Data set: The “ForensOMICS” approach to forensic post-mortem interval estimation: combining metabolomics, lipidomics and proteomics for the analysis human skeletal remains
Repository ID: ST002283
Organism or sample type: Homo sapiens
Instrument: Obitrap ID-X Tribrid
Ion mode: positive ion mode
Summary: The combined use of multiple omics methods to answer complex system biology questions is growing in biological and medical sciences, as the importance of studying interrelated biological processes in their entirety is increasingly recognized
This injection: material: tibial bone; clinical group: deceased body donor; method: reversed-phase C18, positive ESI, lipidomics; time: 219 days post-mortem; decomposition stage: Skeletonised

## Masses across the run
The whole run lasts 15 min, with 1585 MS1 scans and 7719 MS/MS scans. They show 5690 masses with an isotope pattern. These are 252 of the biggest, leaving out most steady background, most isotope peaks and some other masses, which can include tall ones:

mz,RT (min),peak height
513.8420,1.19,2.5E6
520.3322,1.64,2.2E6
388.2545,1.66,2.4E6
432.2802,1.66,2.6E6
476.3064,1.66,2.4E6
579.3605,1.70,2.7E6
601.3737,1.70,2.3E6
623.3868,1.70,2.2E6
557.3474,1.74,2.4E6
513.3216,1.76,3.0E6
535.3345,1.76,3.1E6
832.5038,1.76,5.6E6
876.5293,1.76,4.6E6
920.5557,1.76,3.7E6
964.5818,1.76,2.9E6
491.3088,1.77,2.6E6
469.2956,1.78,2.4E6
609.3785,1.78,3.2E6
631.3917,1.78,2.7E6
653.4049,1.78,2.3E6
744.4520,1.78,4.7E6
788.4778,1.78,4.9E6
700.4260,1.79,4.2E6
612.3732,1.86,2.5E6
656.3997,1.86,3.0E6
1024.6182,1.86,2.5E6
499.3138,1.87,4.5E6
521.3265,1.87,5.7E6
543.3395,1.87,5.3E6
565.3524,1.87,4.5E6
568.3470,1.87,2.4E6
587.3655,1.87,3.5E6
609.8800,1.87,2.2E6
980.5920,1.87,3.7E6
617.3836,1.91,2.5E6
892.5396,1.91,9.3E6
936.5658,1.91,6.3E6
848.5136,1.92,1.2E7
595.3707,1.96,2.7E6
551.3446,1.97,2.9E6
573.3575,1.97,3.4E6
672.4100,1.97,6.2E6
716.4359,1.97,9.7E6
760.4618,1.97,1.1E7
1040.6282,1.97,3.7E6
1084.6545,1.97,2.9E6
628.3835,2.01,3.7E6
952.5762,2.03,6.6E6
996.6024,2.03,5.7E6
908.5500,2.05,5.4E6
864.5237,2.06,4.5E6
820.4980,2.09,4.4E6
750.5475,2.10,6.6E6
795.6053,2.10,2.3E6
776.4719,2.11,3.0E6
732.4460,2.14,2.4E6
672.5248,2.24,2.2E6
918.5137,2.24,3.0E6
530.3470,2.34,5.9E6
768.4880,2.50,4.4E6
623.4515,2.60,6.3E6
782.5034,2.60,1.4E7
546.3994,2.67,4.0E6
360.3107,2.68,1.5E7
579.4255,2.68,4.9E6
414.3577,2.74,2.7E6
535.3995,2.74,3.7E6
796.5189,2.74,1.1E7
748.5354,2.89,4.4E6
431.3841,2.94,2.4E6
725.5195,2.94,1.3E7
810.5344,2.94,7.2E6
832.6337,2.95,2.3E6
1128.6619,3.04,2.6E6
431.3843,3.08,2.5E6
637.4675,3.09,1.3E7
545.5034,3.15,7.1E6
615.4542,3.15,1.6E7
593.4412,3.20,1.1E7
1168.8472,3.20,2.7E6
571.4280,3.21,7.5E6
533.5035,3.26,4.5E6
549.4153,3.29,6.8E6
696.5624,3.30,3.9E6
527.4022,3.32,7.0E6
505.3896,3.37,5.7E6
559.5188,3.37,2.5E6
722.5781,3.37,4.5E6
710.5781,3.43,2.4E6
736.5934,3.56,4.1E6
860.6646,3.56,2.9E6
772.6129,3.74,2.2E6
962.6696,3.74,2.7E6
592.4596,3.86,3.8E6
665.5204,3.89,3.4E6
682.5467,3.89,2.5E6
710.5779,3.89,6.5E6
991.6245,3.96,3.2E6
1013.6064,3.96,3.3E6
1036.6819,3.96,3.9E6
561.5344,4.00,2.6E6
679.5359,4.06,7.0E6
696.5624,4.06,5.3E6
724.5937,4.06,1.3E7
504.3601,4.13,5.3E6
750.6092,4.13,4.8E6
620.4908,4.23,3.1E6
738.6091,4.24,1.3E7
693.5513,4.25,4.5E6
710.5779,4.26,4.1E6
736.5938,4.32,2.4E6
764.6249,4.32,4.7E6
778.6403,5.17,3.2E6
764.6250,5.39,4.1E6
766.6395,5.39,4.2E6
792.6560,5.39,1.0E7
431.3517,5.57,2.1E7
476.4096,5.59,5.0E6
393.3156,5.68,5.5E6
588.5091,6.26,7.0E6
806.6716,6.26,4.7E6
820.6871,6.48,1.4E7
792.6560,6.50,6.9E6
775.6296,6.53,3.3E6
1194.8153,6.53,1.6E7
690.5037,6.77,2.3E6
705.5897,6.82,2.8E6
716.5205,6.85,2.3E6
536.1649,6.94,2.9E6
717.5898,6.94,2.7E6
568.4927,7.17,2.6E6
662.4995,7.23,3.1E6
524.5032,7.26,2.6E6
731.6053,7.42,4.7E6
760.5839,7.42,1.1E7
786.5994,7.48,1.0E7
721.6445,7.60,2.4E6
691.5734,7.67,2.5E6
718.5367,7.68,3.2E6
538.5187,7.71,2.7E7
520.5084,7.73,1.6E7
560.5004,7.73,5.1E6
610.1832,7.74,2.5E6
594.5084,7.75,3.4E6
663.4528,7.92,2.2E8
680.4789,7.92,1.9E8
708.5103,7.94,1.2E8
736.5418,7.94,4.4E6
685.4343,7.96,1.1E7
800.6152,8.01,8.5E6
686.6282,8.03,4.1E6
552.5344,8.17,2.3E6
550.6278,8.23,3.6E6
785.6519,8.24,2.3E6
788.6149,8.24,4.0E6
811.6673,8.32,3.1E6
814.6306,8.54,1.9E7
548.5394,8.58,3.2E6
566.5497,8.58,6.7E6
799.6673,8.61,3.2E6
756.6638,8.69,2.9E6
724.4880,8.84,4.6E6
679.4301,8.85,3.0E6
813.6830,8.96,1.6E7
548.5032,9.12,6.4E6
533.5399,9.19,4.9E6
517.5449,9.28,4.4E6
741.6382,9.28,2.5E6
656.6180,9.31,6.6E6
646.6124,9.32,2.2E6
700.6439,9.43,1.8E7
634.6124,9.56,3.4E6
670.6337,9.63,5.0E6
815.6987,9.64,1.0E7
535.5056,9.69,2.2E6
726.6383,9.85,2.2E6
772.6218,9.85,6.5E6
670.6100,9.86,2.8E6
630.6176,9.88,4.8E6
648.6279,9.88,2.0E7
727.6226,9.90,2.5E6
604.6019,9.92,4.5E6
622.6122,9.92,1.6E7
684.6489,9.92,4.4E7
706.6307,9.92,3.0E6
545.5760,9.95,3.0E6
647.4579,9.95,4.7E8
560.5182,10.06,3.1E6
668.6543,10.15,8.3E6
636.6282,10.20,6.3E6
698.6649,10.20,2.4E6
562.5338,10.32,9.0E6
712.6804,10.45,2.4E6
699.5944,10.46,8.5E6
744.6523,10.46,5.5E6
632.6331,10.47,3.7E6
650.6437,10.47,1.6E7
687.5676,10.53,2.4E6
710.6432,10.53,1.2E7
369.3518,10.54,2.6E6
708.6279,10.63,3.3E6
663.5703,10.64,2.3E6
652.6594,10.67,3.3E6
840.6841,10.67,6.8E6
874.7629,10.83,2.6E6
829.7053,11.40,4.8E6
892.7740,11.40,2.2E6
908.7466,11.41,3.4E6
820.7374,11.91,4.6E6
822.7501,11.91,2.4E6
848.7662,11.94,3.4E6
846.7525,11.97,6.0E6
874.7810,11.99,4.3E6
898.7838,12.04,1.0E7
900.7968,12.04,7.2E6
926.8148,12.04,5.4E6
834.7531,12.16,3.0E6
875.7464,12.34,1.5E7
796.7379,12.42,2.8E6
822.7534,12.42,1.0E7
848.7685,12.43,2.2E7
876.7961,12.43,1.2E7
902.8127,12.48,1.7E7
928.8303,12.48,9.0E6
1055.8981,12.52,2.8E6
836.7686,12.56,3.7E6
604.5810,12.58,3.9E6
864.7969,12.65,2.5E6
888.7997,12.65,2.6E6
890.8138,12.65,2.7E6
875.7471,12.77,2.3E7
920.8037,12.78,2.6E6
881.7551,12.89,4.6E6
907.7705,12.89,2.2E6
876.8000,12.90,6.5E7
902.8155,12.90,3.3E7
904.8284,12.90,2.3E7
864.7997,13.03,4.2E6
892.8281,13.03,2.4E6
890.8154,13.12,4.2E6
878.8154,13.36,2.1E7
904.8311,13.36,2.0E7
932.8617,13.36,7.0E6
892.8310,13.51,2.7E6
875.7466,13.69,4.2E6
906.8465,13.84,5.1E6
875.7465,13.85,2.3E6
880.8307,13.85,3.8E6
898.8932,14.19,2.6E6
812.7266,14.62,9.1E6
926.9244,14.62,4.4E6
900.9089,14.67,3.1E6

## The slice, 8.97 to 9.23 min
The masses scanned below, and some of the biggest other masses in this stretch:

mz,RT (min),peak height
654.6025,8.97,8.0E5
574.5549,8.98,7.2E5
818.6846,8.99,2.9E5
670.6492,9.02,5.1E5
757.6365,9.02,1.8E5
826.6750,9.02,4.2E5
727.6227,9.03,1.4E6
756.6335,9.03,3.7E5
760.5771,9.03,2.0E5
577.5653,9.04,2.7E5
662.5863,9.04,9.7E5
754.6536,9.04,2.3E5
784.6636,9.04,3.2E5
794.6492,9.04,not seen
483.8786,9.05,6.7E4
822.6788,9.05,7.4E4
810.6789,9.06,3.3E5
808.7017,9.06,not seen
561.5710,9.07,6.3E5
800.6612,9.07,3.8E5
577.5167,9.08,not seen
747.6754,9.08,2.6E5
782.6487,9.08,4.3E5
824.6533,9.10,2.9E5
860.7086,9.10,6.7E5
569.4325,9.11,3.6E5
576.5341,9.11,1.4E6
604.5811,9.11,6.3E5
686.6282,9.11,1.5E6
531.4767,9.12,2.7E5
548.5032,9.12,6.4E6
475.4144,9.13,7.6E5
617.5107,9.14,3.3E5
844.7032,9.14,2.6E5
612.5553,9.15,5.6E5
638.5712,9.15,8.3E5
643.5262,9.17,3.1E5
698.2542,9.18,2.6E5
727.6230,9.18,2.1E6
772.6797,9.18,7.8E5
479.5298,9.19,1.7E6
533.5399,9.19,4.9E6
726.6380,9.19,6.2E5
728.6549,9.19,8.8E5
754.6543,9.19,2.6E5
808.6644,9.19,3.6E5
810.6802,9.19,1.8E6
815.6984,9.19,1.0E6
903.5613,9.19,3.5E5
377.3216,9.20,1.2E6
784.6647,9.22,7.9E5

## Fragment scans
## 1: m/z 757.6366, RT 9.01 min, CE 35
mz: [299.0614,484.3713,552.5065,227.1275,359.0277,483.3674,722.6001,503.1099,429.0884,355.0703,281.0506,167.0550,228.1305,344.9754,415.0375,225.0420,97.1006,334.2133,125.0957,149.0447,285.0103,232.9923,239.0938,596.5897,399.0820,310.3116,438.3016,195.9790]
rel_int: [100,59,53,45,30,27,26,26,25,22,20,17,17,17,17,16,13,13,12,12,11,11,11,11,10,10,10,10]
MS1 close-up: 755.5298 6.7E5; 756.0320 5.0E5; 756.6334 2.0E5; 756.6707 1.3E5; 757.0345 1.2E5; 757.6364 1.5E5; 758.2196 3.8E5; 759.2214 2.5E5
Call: Low-mass fragments fit 125.0957 C8H13O+, 97.1006 C7H13+. The spectrum may be mixed.

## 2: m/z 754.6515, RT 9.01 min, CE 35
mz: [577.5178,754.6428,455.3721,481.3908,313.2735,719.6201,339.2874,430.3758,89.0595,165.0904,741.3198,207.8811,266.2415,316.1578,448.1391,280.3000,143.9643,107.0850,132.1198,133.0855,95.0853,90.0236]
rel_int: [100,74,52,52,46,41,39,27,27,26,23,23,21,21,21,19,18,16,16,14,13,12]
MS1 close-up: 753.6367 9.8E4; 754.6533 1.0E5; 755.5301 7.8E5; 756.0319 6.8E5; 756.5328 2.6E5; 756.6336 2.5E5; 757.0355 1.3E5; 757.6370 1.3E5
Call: Low-mass fragments fit 107.0850 C8H11+, 95.0853 C7H11+, 89.0595 C4H9O2+. Possible markers: 89.0595 (polyethylene glycol unit).

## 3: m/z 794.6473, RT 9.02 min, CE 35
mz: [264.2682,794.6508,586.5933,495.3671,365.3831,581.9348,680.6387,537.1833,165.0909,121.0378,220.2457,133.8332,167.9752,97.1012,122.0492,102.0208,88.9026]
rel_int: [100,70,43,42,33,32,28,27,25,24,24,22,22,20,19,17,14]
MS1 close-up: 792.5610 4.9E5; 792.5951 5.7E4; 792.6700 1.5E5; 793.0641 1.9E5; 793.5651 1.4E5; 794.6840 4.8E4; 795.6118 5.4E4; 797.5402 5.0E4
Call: Fragments are those of a hexosylceramide. Mass fits HexCer 18:1;O2/23:2, C47H87NO8, as [M+H]+.
Assigned peaks:
97.1012 = C7H13+
165.0909 = C10H13O2+
264.2682 = C18H34N+
495.3671 = C29H51O6+
794.6508 = precursor

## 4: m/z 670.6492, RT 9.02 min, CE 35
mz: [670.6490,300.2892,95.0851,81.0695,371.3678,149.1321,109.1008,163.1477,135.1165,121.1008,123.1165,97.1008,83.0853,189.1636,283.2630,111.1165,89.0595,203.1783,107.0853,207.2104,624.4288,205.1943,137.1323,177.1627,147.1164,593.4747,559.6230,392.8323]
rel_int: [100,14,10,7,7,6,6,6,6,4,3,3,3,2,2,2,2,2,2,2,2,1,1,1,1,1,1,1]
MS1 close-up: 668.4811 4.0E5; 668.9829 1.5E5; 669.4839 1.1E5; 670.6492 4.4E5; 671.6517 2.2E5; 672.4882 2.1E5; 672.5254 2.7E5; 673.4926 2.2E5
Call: Composition C45H84NO2+; not identified further. Likely class: Steroids and steroid derivatives.
Assigned peaks:
81.0695 = C6H9+
83.0853 = C6H11+
95.0851 = C7H11+
97.1008 = C7H13+
107.0853 = C8H11+
109.1008 = C8H13+
111.1165 = C8H15+
121.1008 = C9H13+
123.1165 = C9H15+
135.1165 = C10H15+
137.1323 = C10H17+
147.1164 = C11H15+
149.1321 = C11H17+
163.1477 = C12H19+
177.1627 = C13H21+
189.1636 = C14H21+
203.1783 = C15H23+
205.1943 = C15H25+
207.2104 = C15H27+
283.2630 = C18H35O2+
300.2892 = C18H38NO2+
670.6490 = precursor

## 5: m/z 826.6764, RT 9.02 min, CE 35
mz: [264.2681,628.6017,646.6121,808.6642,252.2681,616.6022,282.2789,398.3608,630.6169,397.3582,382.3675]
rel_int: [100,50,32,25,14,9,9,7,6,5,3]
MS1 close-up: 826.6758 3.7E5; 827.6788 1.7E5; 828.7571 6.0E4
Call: [M+H]+ of HexCer 42:2;O3, C48H91NO9.
Assigned peaks:
252.2681 = C17H34N+
264.2681 = C18H34N+
282.2789 = C18H36NO+
398.3608 = C24H48NO3+
616.6022 = C41H78NO2+
628.6017 = C42H78NO2+
630.6169 = C42H80NO2+
646.6121 = C42H80NO3+
808.6642 = C48H90NO8+

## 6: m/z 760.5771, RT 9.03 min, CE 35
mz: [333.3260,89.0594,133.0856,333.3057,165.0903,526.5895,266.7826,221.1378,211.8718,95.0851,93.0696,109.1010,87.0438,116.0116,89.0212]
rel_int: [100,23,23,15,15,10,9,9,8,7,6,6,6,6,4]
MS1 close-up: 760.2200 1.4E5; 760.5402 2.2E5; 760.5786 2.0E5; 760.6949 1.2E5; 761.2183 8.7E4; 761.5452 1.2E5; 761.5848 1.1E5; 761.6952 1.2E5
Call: Low-mass fragments fit 109.1010 C8H13+, 95.0851 C7H11+, 93.0696 C7H9+, 89.0594 C4H9O2+, 87.0438 C4H7O2+. Possible markers: 89.0594 (polyethylene glycol unit). The spectrum may be mixed.

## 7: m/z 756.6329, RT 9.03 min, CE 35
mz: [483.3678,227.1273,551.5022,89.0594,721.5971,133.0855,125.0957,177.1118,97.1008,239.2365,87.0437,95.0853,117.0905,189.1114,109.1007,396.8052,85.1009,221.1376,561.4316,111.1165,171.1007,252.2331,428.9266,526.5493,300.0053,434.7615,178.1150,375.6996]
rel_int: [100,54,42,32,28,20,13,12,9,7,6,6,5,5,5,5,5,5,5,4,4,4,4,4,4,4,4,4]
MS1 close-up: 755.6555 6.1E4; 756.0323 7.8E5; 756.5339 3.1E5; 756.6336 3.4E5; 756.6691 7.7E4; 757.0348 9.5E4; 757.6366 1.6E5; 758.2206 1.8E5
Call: Tentative composition C44H86NO8+. The spectrum may be mixed.
Assigned peaks:
85.1009 = C6H13+
87.0437 = C4H7O2+
95.0853 = C7H11+
97.1008 = C7H13+
109.1007 = C8H13+
111.1165 = C8H15+
117.0905 = C6H13O2+
125.0957 = C8H13O+
171.1007 = C9H15O3+
189.1114 = C9H17O4+
227.1273 = C12H19O4+
239.2365 = C16H31O+
483.3678 = C28H51O6+
551.5022 = C35H67O4+
721.5971 = C44H81O7+

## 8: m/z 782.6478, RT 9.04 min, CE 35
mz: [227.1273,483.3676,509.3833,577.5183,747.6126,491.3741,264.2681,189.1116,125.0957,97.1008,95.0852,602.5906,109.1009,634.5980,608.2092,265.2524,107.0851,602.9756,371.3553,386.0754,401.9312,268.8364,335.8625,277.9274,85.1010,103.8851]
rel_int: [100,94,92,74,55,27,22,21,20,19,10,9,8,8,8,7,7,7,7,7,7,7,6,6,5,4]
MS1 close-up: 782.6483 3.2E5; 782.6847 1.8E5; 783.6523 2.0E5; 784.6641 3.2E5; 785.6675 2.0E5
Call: Composition C46H88NO8+; not identified further. Likely class: Glycerolipids.
Assigned peaks:
85.1010 = C6H13+
95.0852 = C7H11+
97.1008 = C7H13+
107.0851 = C8H11+
109.1009 = C8H13+
125.0957 = C8H13O+
189.1116 = C9H17O4+
227.1273 = C12H19O4+
264.2681 = C18H34N+
265.2524 = C18H33O+
483.3676 = C28H51O6+
509.3833 = C30H53O6+
577.5183 = C37H69O4+
747.6126 = C46H83O7+

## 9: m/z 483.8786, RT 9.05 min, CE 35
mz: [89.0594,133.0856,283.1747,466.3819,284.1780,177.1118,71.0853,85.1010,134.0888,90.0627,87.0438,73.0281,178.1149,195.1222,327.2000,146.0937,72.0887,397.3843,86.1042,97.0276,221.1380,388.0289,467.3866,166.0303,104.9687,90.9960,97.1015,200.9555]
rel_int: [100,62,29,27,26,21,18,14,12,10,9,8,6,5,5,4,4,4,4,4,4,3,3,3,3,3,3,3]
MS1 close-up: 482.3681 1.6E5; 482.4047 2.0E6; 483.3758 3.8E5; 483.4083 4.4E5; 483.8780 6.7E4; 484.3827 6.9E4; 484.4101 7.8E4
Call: Low-mass fragments fit 89.0594 C4H9O2+, 87.0438 C4H7O2+, 85.1010 C6H13+, 73.0281 C3H5O2+, 71.0853 C5H11+. Possible markers: 89.0594 (polyethylene glycol unit). The spectrum may be mixed.

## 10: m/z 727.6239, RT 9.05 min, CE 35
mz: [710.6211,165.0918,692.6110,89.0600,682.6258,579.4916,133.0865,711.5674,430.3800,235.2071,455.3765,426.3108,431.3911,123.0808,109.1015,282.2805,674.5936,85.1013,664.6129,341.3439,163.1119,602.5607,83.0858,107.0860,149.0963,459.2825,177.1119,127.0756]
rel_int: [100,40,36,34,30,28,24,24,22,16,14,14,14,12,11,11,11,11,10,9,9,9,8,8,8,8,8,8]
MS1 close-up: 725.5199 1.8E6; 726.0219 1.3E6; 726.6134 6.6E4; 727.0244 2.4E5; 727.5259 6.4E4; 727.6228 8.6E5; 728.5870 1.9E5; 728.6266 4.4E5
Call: Tentative composition C47H83O5+. A better scan would help confirm this.
Assigned peaks:
83.0858 = C6H11+
85.1013 = C6H13+
107.0860 = C8H11+
109.1015 = C8H13+
123.0808 = C8H11O+
127.0756 = C7H11O2+
149.0963 = C10H13O+
163.1119 = C11H15O+
426.3108 = C28H42O3+•
430.3800 = C29H50O2+•
682.6258 = C46H82O3+•
710.6211 = C47H82O4+•

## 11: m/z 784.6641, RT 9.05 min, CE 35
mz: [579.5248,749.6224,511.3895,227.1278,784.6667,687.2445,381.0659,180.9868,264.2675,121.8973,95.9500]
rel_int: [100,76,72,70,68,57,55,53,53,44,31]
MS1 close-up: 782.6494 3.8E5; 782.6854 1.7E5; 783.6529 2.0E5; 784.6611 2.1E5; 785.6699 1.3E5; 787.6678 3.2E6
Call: The fragments point to hexosylceramide: HexCer 18:1;O2/22:0, C46H89NO8, [M+H]+. Double-bond positions are not determined.
Assigned peaks:
227.1278 = C12H19O4+
264.2675 = C18H34N+
784.6667 = precursor

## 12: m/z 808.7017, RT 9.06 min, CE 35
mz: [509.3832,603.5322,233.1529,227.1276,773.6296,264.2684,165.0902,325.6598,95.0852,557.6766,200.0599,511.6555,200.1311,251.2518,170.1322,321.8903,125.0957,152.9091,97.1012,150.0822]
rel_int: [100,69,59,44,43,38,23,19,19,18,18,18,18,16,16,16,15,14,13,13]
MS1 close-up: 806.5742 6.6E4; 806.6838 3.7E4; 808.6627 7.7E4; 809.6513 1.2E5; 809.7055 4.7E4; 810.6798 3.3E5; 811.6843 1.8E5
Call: Tentatively the lipid HexCer 43:1;O2 (C49H95NO8, [M+H-H2O]+).
Assigned peaks:
95.0852 = C7H11+
97.1012 = C7H13+
125.0957 = C8H13O+
165.0902 = C10H13O2+
227.1276 = C12H19O4+
233.1529 = C15H21O2+
264.2684 = C18H34N+
509.3832 = C30H53O6+
603.5322 = C39H71O4+

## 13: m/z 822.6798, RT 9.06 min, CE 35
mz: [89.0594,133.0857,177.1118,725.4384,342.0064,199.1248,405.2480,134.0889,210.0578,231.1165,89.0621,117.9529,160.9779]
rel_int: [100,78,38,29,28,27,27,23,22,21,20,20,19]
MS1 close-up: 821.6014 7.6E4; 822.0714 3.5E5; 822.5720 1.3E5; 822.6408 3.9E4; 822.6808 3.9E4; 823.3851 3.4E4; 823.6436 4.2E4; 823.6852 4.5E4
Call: Low-mass fragments fit 89.0594 C4H9O2+. Possible markers: 89.0594 (polyethylene glycol unit). The spectrum may be mixed.

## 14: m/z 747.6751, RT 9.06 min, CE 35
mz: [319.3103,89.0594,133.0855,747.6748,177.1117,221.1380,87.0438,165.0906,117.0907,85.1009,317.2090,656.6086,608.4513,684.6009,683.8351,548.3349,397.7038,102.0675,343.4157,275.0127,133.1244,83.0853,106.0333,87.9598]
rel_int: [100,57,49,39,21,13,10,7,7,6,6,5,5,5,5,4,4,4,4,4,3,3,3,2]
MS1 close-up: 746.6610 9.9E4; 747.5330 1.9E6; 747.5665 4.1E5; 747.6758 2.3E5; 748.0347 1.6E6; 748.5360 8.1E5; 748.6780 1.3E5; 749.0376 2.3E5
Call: Low-mass fragments fit 165.0906 C10H13O2+, 117.0907 C6H13O2+, 89.0594 C4H9O2+, 87.0438 C4H7O2+, 85.1009 C6H13+. Possible markers: 89.0594 (polyethylene glycol unit). The spectrum may be mixed.

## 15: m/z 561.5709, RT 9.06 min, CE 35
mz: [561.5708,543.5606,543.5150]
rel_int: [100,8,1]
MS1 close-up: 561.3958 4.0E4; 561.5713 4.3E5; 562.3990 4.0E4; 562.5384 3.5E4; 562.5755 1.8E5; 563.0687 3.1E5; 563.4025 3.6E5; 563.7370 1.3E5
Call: Tentative composition C37H73N2O+.
Assigned peaks:
543.5606 = C37H71N2+
561.5708 = precursor

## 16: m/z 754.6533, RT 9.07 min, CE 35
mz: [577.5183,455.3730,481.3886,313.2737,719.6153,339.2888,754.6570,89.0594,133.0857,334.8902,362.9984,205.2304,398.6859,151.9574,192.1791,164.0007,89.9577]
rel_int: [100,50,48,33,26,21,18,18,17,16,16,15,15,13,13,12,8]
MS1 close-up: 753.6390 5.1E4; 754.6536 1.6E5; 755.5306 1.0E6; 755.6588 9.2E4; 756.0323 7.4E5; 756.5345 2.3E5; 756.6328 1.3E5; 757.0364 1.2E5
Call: Tentative composition C45H88NO7+.
Assigned peaks:
313.2737 = C19H37O3+
339.2888 = C21H39O3+
455.3730 = C27H51O5+
481.3886 = C29H53O5+
577.5183 = C37H69O4+
719.6153 = C45H83O6+
754.6570 = precursor

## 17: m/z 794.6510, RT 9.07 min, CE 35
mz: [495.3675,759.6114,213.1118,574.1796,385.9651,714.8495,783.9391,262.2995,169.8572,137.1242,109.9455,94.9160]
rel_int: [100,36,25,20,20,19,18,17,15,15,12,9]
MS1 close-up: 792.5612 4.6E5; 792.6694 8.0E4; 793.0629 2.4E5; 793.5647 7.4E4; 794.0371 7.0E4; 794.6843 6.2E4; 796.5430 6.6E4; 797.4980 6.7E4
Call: Likely formula C47H84O8 ([M+NH4]+, ion C47H88NO8+). Likely class: Glycerolipids. A better scan would help confirm this.
Assigned peaks:
213.1118 = C11H17O4+
495.3675 = C29H51O6+
759.6114 = C47H83O7+

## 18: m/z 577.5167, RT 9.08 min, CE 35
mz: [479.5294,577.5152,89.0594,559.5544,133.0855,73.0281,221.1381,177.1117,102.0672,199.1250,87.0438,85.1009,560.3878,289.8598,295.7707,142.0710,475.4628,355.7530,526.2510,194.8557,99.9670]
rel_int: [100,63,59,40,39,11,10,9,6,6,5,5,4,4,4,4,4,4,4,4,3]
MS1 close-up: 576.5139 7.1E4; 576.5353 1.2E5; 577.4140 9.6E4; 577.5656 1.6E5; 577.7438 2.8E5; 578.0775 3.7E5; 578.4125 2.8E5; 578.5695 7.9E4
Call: Composition C37H69O4+; not identified further. A better scan would help confirm this.

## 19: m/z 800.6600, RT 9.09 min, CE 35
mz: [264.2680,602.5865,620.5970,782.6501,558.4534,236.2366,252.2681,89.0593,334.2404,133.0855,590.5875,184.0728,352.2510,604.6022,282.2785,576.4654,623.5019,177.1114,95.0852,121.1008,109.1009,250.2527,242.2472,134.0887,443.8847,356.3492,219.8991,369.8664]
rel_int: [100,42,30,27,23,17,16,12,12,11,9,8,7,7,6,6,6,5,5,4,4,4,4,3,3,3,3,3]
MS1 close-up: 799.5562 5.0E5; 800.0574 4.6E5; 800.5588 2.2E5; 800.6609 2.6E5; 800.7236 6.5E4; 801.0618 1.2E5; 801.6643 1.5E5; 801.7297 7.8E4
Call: [M+H]+ of HexCer 40:1;O3, C46H89NO9.
Assigned peaks:
95.0852 = C7H11+
109.1009 = C8H13+
121.1008 = C9H13+
236.2366 = C16H30N+
252.2681 = C17H34N+
264.2680 = C18H34N+
282.2785 = C18H36NO+
602.5865 = C40H76NO2+
604.6022 = C40H78NO2+
620.5970 = C40H78NO3+
782.6501 = C46H88NO8+

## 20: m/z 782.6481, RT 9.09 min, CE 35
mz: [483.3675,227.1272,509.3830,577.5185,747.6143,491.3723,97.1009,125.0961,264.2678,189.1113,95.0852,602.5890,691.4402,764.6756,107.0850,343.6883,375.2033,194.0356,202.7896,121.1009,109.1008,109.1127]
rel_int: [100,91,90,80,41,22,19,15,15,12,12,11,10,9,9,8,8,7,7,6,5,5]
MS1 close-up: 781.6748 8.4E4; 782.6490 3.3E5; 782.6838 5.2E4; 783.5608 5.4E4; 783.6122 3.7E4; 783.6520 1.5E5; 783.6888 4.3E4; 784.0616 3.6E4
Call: Comes out with scan 19, and together they fit one molecule, C46H89NO9, as [M+H]+ there and [M+H-H2O]+ here. That would make the ion C46H88NO8+.
Assigned peaks:
95.0852 = C7H11+
97.1009 = C7H13+
107.0850 = C8H11+
109.1008 = C8H13+
121.1009 = C9H13+
125.0961 = C8H13O+
189.1113 = C9H17O4+
227.1272 = C12H19O4+
264.2678 = C18H34N+
483.3675 = C28H51O6+
509.3830 = C30H53O6+
577.5185 = C37H69O4+

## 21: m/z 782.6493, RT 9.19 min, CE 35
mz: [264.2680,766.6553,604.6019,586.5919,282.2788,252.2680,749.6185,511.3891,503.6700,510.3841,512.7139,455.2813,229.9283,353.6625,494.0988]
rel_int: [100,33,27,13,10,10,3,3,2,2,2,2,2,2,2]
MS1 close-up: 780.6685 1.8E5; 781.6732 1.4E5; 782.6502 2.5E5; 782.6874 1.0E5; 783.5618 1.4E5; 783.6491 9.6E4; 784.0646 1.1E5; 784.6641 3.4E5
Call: Appears at about the same time as scan 19, and the two masses fit one molecule, C46H89NO9, as [M+H]+ there and [M+H-H2O]+ here. From this scan alone: Level 3: HexCer 18:1;O2/22:1 | C46H87NO8 | [M+H]+.
Assigned peaks:
252.2680 = C17H34N+
264.2680 = C18H34N+
282.2788 = C18H36NO+
586.5919 = C40H76NO+
604.6019 = C40H78NO2+

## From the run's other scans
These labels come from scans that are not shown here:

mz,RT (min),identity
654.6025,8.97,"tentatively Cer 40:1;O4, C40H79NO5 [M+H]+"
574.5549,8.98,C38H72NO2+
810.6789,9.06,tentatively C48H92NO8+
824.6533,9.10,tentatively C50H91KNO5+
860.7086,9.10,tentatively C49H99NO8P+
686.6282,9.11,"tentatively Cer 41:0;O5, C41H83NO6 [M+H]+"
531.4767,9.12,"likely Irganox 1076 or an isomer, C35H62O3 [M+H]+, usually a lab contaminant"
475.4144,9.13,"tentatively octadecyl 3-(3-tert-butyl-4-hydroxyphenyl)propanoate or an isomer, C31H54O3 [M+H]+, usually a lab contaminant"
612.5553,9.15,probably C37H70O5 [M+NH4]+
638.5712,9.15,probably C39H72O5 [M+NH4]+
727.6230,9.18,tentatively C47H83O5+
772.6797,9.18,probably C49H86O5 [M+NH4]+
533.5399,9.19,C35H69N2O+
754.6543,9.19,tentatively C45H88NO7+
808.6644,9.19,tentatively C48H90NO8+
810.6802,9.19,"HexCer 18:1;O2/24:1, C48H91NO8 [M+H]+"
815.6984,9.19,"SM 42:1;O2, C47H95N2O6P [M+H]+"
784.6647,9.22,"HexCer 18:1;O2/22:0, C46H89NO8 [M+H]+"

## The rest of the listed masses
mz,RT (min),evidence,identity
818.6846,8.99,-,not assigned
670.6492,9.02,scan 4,C45H84NO2+
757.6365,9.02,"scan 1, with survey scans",probably an isotope peak of 756.6335
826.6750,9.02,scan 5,"HexCer 42:2;O3, C48H91NO9 [M+H]+"
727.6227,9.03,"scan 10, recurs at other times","tentatively C47H83O5+ (perhaps background, or a peak's tail)"
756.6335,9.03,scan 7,tentatively C44H86NO8+ (the spectrum may be mixed)
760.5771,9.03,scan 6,not assigned
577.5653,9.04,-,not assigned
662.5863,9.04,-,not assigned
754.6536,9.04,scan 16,tentatively C45H88NO7+
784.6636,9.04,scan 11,"HexCer 18:1;O2/22:0, C46H89NO8 [M+H]+"
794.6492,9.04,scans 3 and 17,"HexCer 18:1;O2/23:2, C47H87NO8 [M+H]+ (not in the survey scan, so doubtful)"
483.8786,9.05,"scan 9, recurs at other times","not assigned (perhaps background, or a peak's tail)"
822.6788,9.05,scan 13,not assigned
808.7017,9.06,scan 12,"tentatively HexCer 43:1;O2, C49H95NO8 [M+H-H2O]+ (not in the survey scan, so doubtful)"
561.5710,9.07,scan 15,tentatively C37H73N2O+
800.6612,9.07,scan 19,"HexCer 40:1;O3, C46H89NO9 [M+H]+"
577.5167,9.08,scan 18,"probably C37H69O4+ (not in the survey scan, so doubtful)"
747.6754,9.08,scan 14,not assigned
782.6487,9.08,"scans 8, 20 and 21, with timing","HexCer 18:1;O2/22:1, C46H87NO8 [M+H]+, though it may just be [M+H-H2O]+ of the molecule that gives 800.6612 (HexCer 40:1;O3)"
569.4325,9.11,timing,"probably [M+K]+ of the molecule that gives 531.4767 (likely Irganox 1076 or an isomer), usually a lab contaminant"
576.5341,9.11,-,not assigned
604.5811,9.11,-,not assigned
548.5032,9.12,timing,"probably [M+NH4]+ of the molecule that gives 531.4767 (likely Irganox 1076 or an isomer), usually a lab contaminant"
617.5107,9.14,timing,probably [M+Na]+ of the molecule that gives 612.5553 (C37H70O5)
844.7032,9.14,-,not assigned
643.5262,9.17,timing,probably [M+Na]+ of the molecule that gives 638.5712 (C39H72O5)
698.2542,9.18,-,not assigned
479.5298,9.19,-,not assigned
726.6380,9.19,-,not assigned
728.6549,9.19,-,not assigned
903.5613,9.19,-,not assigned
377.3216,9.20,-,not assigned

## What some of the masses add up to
- At 9.12 min, 3 masses probably come from one molecule, likely Irganox 1076 or an isomer (C35H62O3), usually a lab contaminant: 531.4767 [M+H]+, 548.5032 [M+NH4]+ and 569.4325 [M+K]+.
- At 9.15 min, 2 masses probably come from one molecule, C39H72O5: 638.5712 [M+NH4]+ and 643.5262 [M+Na]+.
- At 9.15 min, 2 masses probably come from one molecule, C37H70O5: 612.5553 [M+NH4]+ and 617.5107 [M+Na]+.